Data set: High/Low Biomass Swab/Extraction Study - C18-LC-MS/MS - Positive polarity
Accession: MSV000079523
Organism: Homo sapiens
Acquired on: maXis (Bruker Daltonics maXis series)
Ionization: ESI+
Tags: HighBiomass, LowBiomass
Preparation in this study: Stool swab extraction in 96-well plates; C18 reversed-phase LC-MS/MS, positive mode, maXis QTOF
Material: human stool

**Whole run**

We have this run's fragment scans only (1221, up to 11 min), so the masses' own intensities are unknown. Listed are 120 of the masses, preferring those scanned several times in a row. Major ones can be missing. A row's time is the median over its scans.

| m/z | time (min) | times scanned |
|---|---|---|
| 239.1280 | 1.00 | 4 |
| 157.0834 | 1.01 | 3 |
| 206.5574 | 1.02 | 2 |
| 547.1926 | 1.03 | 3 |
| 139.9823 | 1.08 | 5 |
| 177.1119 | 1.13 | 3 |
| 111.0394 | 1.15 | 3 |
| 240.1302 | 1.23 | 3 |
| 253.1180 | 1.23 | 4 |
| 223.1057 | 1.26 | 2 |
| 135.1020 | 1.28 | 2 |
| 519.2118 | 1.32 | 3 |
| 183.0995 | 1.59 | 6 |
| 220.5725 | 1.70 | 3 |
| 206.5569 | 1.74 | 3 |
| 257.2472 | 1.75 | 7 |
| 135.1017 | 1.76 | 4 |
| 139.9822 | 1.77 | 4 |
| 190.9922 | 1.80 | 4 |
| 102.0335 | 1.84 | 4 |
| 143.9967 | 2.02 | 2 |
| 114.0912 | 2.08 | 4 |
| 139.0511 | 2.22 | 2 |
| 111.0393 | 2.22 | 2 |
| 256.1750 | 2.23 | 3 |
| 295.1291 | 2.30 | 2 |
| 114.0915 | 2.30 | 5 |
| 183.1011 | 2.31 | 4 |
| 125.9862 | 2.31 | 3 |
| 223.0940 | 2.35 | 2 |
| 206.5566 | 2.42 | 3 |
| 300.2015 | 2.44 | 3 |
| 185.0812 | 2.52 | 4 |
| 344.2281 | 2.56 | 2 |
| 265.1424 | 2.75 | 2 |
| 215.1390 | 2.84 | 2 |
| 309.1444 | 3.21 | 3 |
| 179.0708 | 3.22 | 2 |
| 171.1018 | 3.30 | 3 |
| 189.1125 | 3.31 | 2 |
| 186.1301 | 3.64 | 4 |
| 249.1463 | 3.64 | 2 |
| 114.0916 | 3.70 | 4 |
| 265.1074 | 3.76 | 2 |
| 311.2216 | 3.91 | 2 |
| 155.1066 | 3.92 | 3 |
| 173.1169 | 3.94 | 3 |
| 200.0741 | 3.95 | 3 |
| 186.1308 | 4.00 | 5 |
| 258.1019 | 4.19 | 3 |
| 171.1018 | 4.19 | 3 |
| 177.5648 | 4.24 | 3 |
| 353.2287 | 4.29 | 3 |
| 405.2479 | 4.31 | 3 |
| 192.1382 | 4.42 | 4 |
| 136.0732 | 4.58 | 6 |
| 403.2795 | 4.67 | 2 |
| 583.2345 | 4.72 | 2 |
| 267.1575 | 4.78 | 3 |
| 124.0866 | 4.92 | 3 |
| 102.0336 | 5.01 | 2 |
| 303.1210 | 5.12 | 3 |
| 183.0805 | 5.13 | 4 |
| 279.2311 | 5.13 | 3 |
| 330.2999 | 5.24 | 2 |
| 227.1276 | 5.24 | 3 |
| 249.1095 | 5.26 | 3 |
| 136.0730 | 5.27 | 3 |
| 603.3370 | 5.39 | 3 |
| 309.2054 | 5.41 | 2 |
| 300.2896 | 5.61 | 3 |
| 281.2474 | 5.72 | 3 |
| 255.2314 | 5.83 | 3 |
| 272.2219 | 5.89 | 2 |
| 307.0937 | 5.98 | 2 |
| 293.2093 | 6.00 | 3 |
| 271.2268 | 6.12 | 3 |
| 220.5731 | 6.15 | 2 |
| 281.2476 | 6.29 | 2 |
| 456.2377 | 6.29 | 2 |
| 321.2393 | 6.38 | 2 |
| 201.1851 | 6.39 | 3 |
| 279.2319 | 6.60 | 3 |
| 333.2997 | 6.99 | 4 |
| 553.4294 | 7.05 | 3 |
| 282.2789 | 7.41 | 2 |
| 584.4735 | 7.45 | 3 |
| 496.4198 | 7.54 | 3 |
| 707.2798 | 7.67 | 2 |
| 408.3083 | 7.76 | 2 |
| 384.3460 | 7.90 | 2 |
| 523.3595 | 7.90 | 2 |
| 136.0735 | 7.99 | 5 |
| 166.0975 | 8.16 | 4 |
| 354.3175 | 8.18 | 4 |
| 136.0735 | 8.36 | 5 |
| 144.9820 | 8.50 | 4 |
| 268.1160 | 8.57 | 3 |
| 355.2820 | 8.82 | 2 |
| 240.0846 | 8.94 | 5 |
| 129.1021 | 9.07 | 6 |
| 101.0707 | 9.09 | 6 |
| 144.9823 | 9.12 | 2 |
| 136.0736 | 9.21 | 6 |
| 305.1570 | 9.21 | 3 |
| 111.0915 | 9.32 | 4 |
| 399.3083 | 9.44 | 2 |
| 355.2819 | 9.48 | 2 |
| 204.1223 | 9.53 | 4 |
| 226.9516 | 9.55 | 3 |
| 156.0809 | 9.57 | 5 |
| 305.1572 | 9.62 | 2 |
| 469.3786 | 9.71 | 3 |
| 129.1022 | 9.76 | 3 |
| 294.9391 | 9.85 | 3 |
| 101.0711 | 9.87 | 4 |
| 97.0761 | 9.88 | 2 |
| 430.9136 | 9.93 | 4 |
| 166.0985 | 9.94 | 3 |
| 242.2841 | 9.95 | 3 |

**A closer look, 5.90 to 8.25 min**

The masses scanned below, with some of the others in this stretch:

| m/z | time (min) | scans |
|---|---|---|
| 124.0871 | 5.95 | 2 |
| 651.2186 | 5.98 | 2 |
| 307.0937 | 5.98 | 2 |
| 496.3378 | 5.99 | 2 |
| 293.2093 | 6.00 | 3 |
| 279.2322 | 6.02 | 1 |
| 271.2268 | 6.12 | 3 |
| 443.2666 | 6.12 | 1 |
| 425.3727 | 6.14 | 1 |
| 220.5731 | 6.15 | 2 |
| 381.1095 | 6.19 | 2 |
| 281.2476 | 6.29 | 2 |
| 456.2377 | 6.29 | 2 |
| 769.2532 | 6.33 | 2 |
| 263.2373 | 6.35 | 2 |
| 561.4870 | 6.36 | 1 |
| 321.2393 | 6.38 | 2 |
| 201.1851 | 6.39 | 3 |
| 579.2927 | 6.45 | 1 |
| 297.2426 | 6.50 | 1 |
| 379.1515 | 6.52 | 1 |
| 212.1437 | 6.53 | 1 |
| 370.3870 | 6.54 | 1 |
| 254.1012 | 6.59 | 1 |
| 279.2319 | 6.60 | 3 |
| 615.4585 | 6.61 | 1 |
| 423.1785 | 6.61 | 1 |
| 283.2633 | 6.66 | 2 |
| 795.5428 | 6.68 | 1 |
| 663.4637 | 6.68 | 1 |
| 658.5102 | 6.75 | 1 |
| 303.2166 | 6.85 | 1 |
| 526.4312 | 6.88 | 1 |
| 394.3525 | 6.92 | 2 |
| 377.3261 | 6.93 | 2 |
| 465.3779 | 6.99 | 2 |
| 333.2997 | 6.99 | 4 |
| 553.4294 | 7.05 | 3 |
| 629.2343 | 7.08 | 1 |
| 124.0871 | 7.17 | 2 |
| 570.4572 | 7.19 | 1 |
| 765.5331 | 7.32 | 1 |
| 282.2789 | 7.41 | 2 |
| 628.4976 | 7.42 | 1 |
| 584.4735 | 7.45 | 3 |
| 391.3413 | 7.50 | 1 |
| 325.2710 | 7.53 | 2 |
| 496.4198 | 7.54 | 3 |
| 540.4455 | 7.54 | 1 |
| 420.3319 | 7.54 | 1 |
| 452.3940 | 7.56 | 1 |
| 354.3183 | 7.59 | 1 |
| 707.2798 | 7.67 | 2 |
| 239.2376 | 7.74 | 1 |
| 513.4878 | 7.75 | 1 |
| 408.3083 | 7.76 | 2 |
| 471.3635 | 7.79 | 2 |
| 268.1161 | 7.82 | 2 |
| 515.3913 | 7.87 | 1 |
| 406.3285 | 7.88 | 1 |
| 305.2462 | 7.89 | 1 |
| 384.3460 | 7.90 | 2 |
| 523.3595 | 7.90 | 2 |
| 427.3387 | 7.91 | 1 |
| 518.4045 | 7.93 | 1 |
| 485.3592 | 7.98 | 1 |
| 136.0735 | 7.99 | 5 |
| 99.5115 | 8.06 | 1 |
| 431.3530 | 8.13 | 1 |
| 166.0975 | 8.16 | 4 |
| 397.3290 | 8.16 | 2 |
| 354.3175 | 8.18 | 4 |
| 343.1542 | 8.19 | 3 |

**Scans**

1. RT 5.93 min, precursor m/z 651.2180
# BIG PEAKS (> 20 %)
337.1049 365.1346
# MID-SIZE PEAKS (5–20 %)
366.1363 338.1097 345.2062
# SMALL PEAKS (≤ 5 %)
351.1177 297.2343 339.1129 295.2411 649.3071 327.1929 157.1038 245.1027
[2M+Na]+ of C18H18O5; best candidate, uncertain: Diethylene glycol dibenzoate, O=C(OCCOCCOC(=O)c1ccccc1)c1ccccc1. This ion alone may not settle the call.
Peaks:
- 365.1346 = C20H22NaO5+

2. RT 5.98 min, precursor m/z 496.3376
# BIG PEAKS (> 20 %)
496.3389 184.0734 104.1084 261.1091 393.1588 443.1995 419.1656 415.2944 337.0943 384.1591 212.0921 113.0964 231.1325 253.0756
Best ion formula, uncertain: C24H51NO7P+. A better scan would help confirm this. Some main peaks are unassigned, so the spectrum may be mixed.

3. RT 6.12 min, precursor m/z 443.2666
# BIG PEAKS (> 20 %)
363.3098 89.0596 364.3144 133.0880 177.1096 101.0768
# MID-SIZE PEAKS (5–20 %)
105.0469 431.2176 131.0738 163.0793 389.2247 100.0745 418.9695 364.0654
Composition C20H43O8S+; not identified further. A better scan would help confirm this. Some main peaks are unassigned, so the spectrum may be mixed.

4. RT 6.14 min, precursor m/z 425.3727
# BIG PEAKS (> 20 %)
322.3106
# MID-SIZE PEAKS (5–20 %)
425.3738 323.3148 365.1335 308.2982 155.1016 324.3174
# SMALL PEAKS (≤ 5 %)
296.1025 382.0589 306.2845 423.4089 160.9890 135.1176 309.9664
Tentatively CCCCCCCCC=CCCCCCCCC(=O)NCCC[N+](C)(C)CC(=O)[O-] or a related isomer (C25H48N2O3, [M+H]+). A better scan would help confirm this.
Peaks:
- 425.3738 = C25H49N2O3+ precursor
- 322.3106 = C21H40NO+

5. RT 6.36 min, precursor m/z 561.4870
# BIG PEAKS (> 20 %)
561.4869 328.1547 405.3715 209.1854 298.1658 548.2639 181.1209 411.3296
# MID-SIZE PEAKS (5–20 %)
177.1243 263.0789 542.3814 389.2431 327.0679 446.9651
Best ion formula, uncertain: C36H65O4+. This ion alone may not settle the call. Some main peaks are unassigned, so the spectrum may be mixed.

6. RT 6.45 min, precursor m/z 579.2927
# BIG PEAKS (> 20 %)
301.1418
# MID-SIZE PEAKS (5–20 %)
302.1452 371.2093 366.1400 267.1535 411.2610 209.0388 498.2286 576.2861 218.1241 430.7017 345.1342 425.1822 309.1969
C32H44NaO8+; most likely C16H22O4 as [2M+Na]+. No structure assigned. Likely class: Benzene and substituted derivatives. This ion alone may not settle the call.
Peaks:
- 371.2093 = C19H31O7+

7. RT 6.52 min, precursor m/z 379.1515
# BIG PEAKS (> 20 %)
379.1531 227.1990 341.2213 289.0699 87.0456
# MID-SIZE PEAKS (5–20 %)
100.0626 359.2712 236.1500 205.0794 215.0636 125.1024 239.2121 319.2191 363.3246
Composition C21H24NaO5+; not identified further. This ion alone may not settle the call. Some main peaks are unassigned, so the spectrum may be mixed.

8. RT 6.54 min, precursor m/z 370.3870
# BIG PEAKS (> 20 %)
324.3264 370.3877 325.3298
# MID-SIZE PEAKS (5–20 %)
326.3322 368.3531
Likely Stearamidopropyl dimethylamine, CCCCCCCCCCCCCCCCCC(=O)NCCCN(C)C or a close isomer (C23H48N2O, [M+H]+). The selected precursor is its M+1 isotope peak.

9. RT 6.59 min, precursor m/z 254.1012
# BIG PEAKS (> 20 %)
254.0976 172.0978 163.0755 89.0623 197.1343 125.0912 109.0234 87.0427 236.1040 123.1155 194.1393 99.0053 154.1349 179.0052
[M+Na]+ of C10H17NO5; best candidate, uncertain: 2-[acetyl(2-acetyloxyethyl)amino]ethyl acetate, CC(=O)OCCN(CCOC(C)=O)C(C)=O.

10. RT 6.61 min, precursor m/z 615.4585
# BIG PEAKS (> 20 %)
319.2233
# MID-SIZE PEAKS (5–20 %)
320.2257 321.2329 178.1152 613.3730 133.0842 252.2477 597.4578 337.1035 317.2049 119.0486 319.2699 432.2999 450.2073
Composition C36H64NaO6+; not identified further. A better scan would help confirm this.
Peaks:
- 319.2233 = C18H32NaO3+
- 119.0486 = C8H7O+

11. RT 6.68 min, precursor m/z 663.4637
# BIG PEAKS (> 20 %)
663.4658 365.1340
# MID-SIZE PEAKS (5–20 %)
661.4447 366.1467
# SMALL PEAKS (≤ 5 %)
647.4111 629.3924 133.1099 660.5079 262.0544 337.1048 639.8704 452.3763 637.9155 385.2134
Best ion formula, uncertain: C33H68NaO11+. This ion alone may not settle the call.

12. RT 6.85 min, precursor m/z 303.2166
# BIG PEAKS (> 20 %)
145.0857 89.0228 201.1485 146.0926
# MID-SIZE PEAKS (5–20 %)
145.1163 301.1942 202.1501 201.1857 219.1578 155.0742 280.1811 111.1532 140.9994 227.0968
[M+H]+ of C16H30O5; best candidate, uncertain: dibutyl 2-butoxybutanedioate, CCCCOC(=O)CC(OCCCC)C(=O)OCCCC. A better scan would help confirm this.
Chance of each structure for C16H30O5 [M+H]+:
- dibutyl 2-butoxybutanedioate, CCCCOC(=O)CC(OCCCC)C(=O)OCCCC (67%)
- bis(2-methylpropyl) 2-(2-methylpropoxy)butanedioate, CC(C)COC(=O)CC(OCC(C)C)C(=O)OCC(C)C (3%)
- not listed (30%)
Peaks:
- 219.1578 = C11H23O4+ loss of C5H8O
- 201.1857 = C12H25O2+
- 201.1485 = C11H21O3+
- 145.0857 = C7H13O3+
- 89.0228 = C3H5O3+

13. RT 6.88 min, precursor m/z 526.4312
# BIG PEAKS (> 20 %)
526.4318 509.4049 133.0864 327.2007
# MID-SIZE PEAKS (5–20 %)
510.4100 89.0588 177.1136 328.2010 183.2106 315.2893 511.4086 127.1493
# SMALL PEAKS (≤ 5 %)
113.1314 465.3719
C27H60NO8+; most likely C27H56O8 as [M+NH4]+. No structure assigned.
Chance of each structure for C27H56O8 [M+NH4]+:
- CCCCCCCCCCCCCOCCOCCOCCOCCOCCOCCOCCO (23%)
- CC(C)CCCCCCCCCCOCCOCCOCCOCCOCCOCCOCCO (16%)
- not listed (61%)
Peaks:
- 526.4318 = C27H60NO8+ precursor
- 509.4049 = C27H57O8+ loss of NH3
- 327.2007 = C14H31O8+
- 183.2106 = C13H27+
- 127.1493 = C9H19+
- 113.1314 = C8H17+

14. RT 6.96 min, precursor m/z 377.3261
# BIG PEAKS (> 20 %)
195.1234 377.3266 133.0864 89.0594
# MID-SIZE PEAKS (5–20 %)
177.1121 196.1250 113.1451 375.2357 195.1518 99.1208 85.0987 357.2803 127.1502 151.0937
Best ion formula, uncertain: C21H45O5+.

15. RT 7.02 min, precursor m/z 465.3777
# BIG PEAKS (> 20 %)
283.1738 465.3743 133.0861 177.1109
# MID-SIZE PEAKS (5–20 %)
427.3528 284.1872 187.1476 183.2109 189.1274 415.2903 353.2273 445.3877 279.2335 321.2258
C25H53O7+; most likely C25H52O7 as [M+H]+. No structure assigned. A better scan would help confirm this.
Chance of each structure for C25H52O7 [M+H]+:
- CCCCCCCCCCCCCOCCOCCOCCOCCOCCOCCO (26%)
- CCCCCCC(CCCCC)COCCOCCOCCOCCOCCOCCO (4%)
- CC(C)CCCCCCCCCCOCCOCCOCCOCCOCCOCCO (4%)
- not listed (66%)
Peaks:
- 465.3743 = C25H53O7+ precursor
- 321.2258 = C16H33O6+
- 283.1738 = C12H27O7+
- 189.1274 = C13H17O+
- 187.1476 = C14H19+
- 183.2109 = C13H27+

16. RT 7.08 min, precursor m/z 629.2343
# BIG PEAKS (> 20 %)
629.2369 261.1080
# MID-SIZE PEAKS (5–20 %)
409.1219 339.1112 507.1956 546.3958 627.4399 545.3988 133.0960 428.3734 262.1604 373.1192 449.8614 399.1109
Low-mass fragments fit 133.0960 C5H13N2O2+. No confident formula. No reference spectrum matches.

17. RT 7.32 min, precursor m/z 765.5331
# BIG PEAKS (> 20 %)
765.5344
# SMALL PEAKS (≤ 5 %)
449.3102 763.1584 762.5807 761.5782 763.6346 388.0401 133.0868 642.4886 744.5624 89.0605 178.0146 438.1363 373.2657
Best ion formula, uncertain: C38H78NaO13+. This ion alone may not settle the call.

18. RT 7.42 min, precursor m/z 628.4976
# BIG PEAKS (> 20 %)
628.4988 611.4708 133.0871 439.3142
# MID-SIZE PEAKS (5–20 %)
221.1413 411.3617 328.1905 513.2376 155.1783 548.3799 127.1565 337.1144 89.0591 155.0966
Best ion formula, uncertain: C32H70NO10+. A better scan would help confirm this.

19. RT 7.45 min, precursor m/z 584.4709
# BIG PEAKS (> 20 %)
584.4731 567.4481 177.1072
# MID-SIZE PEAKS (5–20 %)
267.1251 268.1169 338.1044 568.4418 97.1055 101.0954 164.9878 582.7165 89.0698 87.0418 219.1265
Best ion formula, uncertain: C30H66NO9+. A better scan would help confirm this.

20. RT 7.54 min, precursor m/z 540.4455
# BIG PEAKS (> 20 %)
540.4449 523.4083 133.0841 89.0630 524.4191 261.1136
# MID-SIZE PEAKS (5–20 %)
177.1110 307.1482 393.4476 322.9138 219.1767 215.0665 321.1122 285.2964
Best ion formula, uncertain: C28H62NO8+. A better scan would help confirm this.

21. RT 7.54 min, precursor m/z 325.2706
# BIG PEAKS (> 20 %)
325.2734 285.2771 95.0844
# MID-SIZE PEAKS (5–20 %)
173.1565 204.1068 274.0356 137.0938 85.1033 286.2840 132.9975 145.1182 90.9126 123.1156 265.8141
No confident formula. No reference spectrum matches.

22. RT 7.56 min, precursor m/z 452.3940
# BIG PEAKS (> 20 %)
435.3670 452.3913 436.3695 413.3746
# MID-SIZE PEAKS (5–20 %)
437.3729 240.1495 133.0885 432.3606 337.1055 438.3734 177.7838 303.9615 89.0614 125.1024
Composition C24H54NO6+; not identified further. A better scan would help confirm this.

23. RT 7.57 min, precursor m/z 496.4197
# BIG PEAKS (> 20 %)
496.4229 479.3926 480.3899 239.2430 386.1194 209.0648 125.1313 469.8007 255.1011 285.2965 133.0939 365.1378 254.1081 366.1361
Composition C26H58NO7+; not identified further. A better scan would help confirm this. Some main peaks are unassigned, so the spectrum may be mixed.

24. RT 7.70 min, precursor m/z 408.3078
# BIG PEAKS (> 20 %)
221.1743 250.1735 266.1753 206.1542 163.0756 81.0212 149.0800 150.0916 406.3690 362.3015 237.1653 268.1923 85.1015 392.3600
Precursor loses CH2O2 to 362.3015. Low-mass fragments fit 85.1015 C6H13+. Tentative formulas, best first: C24H42NO4+ 0.09. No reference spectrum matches.

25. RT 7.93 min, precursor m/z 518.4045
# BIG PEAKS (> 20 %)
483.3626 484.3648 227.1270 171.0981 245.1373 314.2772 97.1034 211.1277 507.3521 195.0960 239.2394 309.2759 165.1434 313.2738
Composition C28H56NO7+; not identified further. A better scan would help confirm this. Some main peaks are unassigned, so the spectrum may be mixed.

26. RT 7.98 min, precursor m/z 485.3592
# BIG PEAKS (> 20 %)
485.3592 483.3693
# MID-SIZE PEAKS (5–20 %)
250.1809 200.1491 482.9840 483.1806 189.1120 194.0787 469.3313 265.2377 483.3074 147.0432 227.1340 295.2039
Best ion formula, uncertain: C29H50NaO4+. This ion alone may not settle the call.

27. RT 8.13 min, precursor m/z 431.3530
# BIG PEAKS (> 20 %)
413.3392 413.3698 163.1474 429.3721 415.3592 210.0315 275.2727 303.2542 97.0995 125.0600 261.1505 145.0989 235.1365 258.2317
Best ion formula, uncertain: C28H47O3+. Some main peaks are unassigned, so the spectrum may be mixed.

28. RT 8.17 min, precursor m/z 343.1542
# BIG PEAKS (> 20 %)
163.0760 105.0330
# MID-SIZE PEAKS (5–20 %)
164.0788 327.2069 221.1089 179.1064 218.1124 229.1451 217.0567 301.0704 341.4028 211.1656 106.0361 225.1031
Likely Di(propylene glycol) dibenzoate, CC(COCC(C)OC(=O)c1ccccc1)OC(=O)c1ccccc1 or a close isomer (C20H22O5, [M+H]+).
Chance of each structure for C20H22O5 [M+H]+:
- Di(propylene glycol) dibenzoate, CC(COCC(C)OC(=O)c1ccccc1)OC(=O)c1ccccc1 (43%)
- 2-(2-benzoyloxypropoxy)propyl benzoate, CC(COC(=O)c1ccccc1)OCC(C)OC(=O)c1ccccc1 (9%)
- 3-(3-benzoyloxypropoxy)propyl benzoate, O=C(OCCCOCCCOC(=O)c1ccccc1)c1ccccc1 (7%)
- not listed (41%)
Peaks:
- 179.1064 = C11H15O2+
- 163.0760 = C10H11O2+
- 105.0330 = C7H5O+

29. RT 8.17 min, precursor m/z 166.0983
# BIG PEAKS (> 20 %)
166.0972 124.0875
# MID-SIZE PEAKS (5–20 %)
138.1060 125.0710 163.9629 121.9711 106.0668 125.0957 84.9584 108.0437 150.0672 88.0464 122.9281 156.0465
Best ion formula, uncertain: C8H12N3O+. A better scan would help confirm this.
Peaks:
- 166.0972 = C8H12N3O+ precursor
- 150.0672 = C7H8N3O+ loss of CH4
- 125.0710 = C6H9N2O+ loss of C2H3N
- 124.0875 = C6H10N3+ loss of C2H2O
- 108.0437 = C6H6NO+ loss of C2H6N2

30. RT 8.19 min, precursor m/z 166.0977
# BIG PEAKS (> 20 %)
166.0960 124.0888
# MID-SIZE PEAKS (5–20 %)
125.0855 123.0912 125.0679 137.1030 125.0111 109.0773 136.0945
Best ion formula, uncertain: C8H12N3O+. A better scan would help confirm this.

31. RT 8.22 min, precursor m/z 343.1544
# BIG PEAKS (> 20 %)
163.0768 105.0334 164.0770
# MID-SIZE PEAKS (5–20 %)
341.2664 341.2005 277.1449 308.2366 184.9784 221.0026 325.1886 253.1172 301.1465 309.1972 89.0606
[M+H]+ of C20H22O5; best candidate, uncertain: Di(propylene glycol) dibenzoate, CC(COCC(C)OC(=O)c1ccccc1)OC(=O)c1ccccc1. Some main peaks are unassigned, so the spectrum may be mixed.

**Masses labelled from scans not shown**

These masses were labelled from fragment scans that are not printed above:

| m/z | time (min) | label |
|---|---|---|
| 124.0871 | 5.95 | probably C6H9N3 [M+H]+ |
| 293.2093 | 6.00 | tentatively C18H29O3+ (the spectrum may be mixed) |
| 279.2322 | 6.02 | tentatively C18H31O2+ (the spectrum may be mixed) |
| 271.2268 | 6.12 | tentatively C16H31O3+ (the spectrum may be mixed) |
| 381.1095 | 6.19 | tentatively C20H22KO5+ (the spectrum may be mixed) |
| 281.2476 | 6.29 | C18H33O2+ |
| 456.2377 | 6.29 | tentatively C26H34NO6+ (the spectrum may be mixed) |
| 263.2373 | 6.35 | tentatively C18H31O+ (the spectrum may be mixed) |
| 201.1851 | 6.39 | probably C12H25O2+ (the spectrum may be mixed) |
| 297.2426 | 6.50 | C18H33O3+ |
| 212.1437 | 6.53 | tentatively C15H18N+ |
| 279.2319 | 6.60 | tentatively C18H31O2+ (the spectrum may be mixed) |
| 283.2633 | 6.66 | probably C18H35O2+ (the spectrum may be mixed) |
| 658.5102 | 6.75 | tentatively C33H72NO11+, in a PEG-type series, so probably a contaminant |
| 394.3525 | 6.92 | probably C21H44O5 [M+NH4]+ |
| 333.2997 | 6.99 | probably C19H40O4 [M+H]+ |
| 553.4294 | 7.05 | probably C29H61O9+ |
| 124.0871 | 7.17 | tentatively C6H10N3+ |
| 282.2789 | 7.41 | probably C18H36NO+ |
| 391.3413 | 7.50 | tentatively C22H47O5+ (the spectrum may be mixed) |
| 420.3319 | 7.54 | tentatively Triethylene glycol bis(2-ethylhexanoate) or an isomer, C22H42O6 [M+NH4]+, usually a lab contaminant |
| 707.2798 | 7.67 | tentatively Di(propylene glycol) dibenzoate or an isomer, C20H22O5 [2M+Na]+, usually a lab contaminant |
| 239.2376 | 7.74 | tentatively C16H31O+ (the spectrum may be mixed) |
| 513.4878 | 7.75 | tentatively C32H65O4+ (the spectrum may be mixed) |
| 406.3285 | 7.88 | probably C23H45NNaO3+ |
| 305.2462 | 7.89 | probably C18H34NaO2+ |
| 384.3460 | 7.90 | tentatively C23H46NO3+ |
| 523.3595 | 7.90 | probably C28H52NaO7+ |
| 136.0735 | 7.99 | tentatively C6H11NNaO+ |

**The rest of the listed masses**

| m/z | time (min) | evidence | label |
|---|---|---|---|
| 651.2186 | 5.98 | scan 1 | tentatively Diethylene glycol dibenzoate, C18H18O5 [2M+Na]+, usually a lab contaminant |
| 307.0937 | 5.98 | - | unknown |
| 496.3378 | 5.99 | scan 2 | tentatively C24H51NO7P+ (the spectrum may be mixed) |
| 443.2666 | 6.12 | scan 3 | probably C20H43O8S+ (the spectrum may be mixed) |
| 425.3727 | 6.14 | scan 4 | tentatively CCCCCCCCC=CCCCCCCCC(=O)NCCC[N+](C)(C)CC(=O)[O-] or an isomer, C25H48N2O3 [M+H]+, usually a lab contaminant |
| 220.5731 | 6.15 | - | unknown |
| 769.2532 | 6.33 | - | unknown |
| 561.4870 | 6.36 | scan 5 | tentatively C36H65O4+ (the spectrum may be mixed) |
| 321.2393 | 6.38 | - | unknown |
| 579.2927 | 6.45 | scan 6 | probably C16H22O4 [2M+Na]+ |
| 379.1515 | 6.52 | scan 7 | probably C21H24NaO5+ (the spectrum may be mixed) |
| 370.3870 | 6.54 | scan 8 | perhaps an isotope peak of C23H49N2O+ |
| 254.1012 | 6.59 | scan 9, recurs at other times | tentatively 2-[acetyl(2-acetyloxyethyl)amino]ethyl acetate, C10H17NO5 [M+Na]+, usually a lab contaminant (perhaps background, or a peak's tail) |
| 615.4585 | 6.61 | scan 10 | probably C36H64NaO6+ |
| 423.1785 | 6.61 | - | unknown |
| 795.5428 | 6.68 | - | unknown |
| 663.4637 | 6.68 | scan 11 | tentatively C33H68NaO11+ |
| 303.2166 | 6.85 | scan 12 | tentatively dibutyl 2-butoxybutanedioate, C16H30O5 [M+H]+, usually a lab contaminant |
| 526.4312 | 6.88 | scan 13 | probably C27H56O8 [M+NH4]+, in a PEG-type series, so probably a contaminant |
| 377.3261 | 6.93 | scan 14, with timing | probably [M+H]+ of the molecule that gives 394.3525 (C21H44O5) |
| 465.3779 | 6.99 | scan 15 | probably C25H52O7 [M+H]+ |
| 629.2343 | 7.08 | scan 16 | unknown |
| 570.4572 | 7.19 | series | likely an ethoxylated polymer, one of a series with steps of C2H4O |
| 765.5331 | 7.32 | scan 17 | tentatively C38H78NaO13+ |
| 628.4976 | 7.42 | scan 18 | tentatively C32H70NO10+, in a PEG-type series, so probably a contaminant |
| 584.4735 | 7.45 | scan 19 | tentatively C30H66NO9+, in a PEG-type series, so probably a contaminant |
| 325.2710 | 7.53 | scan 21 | unknown |
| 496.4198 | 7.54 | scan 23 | probably C26H58NO7+ (the spectrum may be mixed), in a PEG-type series, so probably a contaminant |
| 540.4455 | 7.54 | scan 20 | tentatively C28H62NO8+, in a PEG-type series, so probably a contaminant |
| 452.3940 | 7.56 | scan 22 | probably C24H54NO6+, in a PEG-type series, so probably a contaminant |
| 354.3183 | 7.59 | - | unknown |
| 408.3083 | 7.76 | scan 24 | unknown |
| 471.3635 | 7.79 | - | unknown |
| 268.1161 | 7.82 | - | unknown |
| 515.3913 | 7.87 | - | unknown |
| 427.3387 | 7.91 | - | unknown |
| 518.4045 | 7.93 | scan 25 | probably C28H56NO7+ (the spectrum may be mixed) |
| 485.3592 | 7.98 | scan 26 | tentatively C29H50NaO4+ |
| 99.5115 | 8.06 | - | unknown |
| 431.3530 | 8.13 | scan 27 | tentatively C28H47O3+ (the spectrum may be mixed) |
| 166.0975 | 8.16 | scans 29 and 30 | tentatively C8H12N3O+ |
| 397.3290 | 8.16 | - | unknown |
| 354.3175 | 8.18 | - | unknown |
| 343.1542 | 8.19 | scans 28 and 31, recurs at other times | likely Di(propylene glycol) dibenzoate or an isomer, C20H22O5 [M+H]+, usually a lab contaminant (perhaps background, or a peak's tail) |

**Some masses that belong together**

- At 6.92 min, 2 masses probably come from one molecule, C21H44O5: 394.3525 [M+NH4]+ and 377.3261 [M+H]+.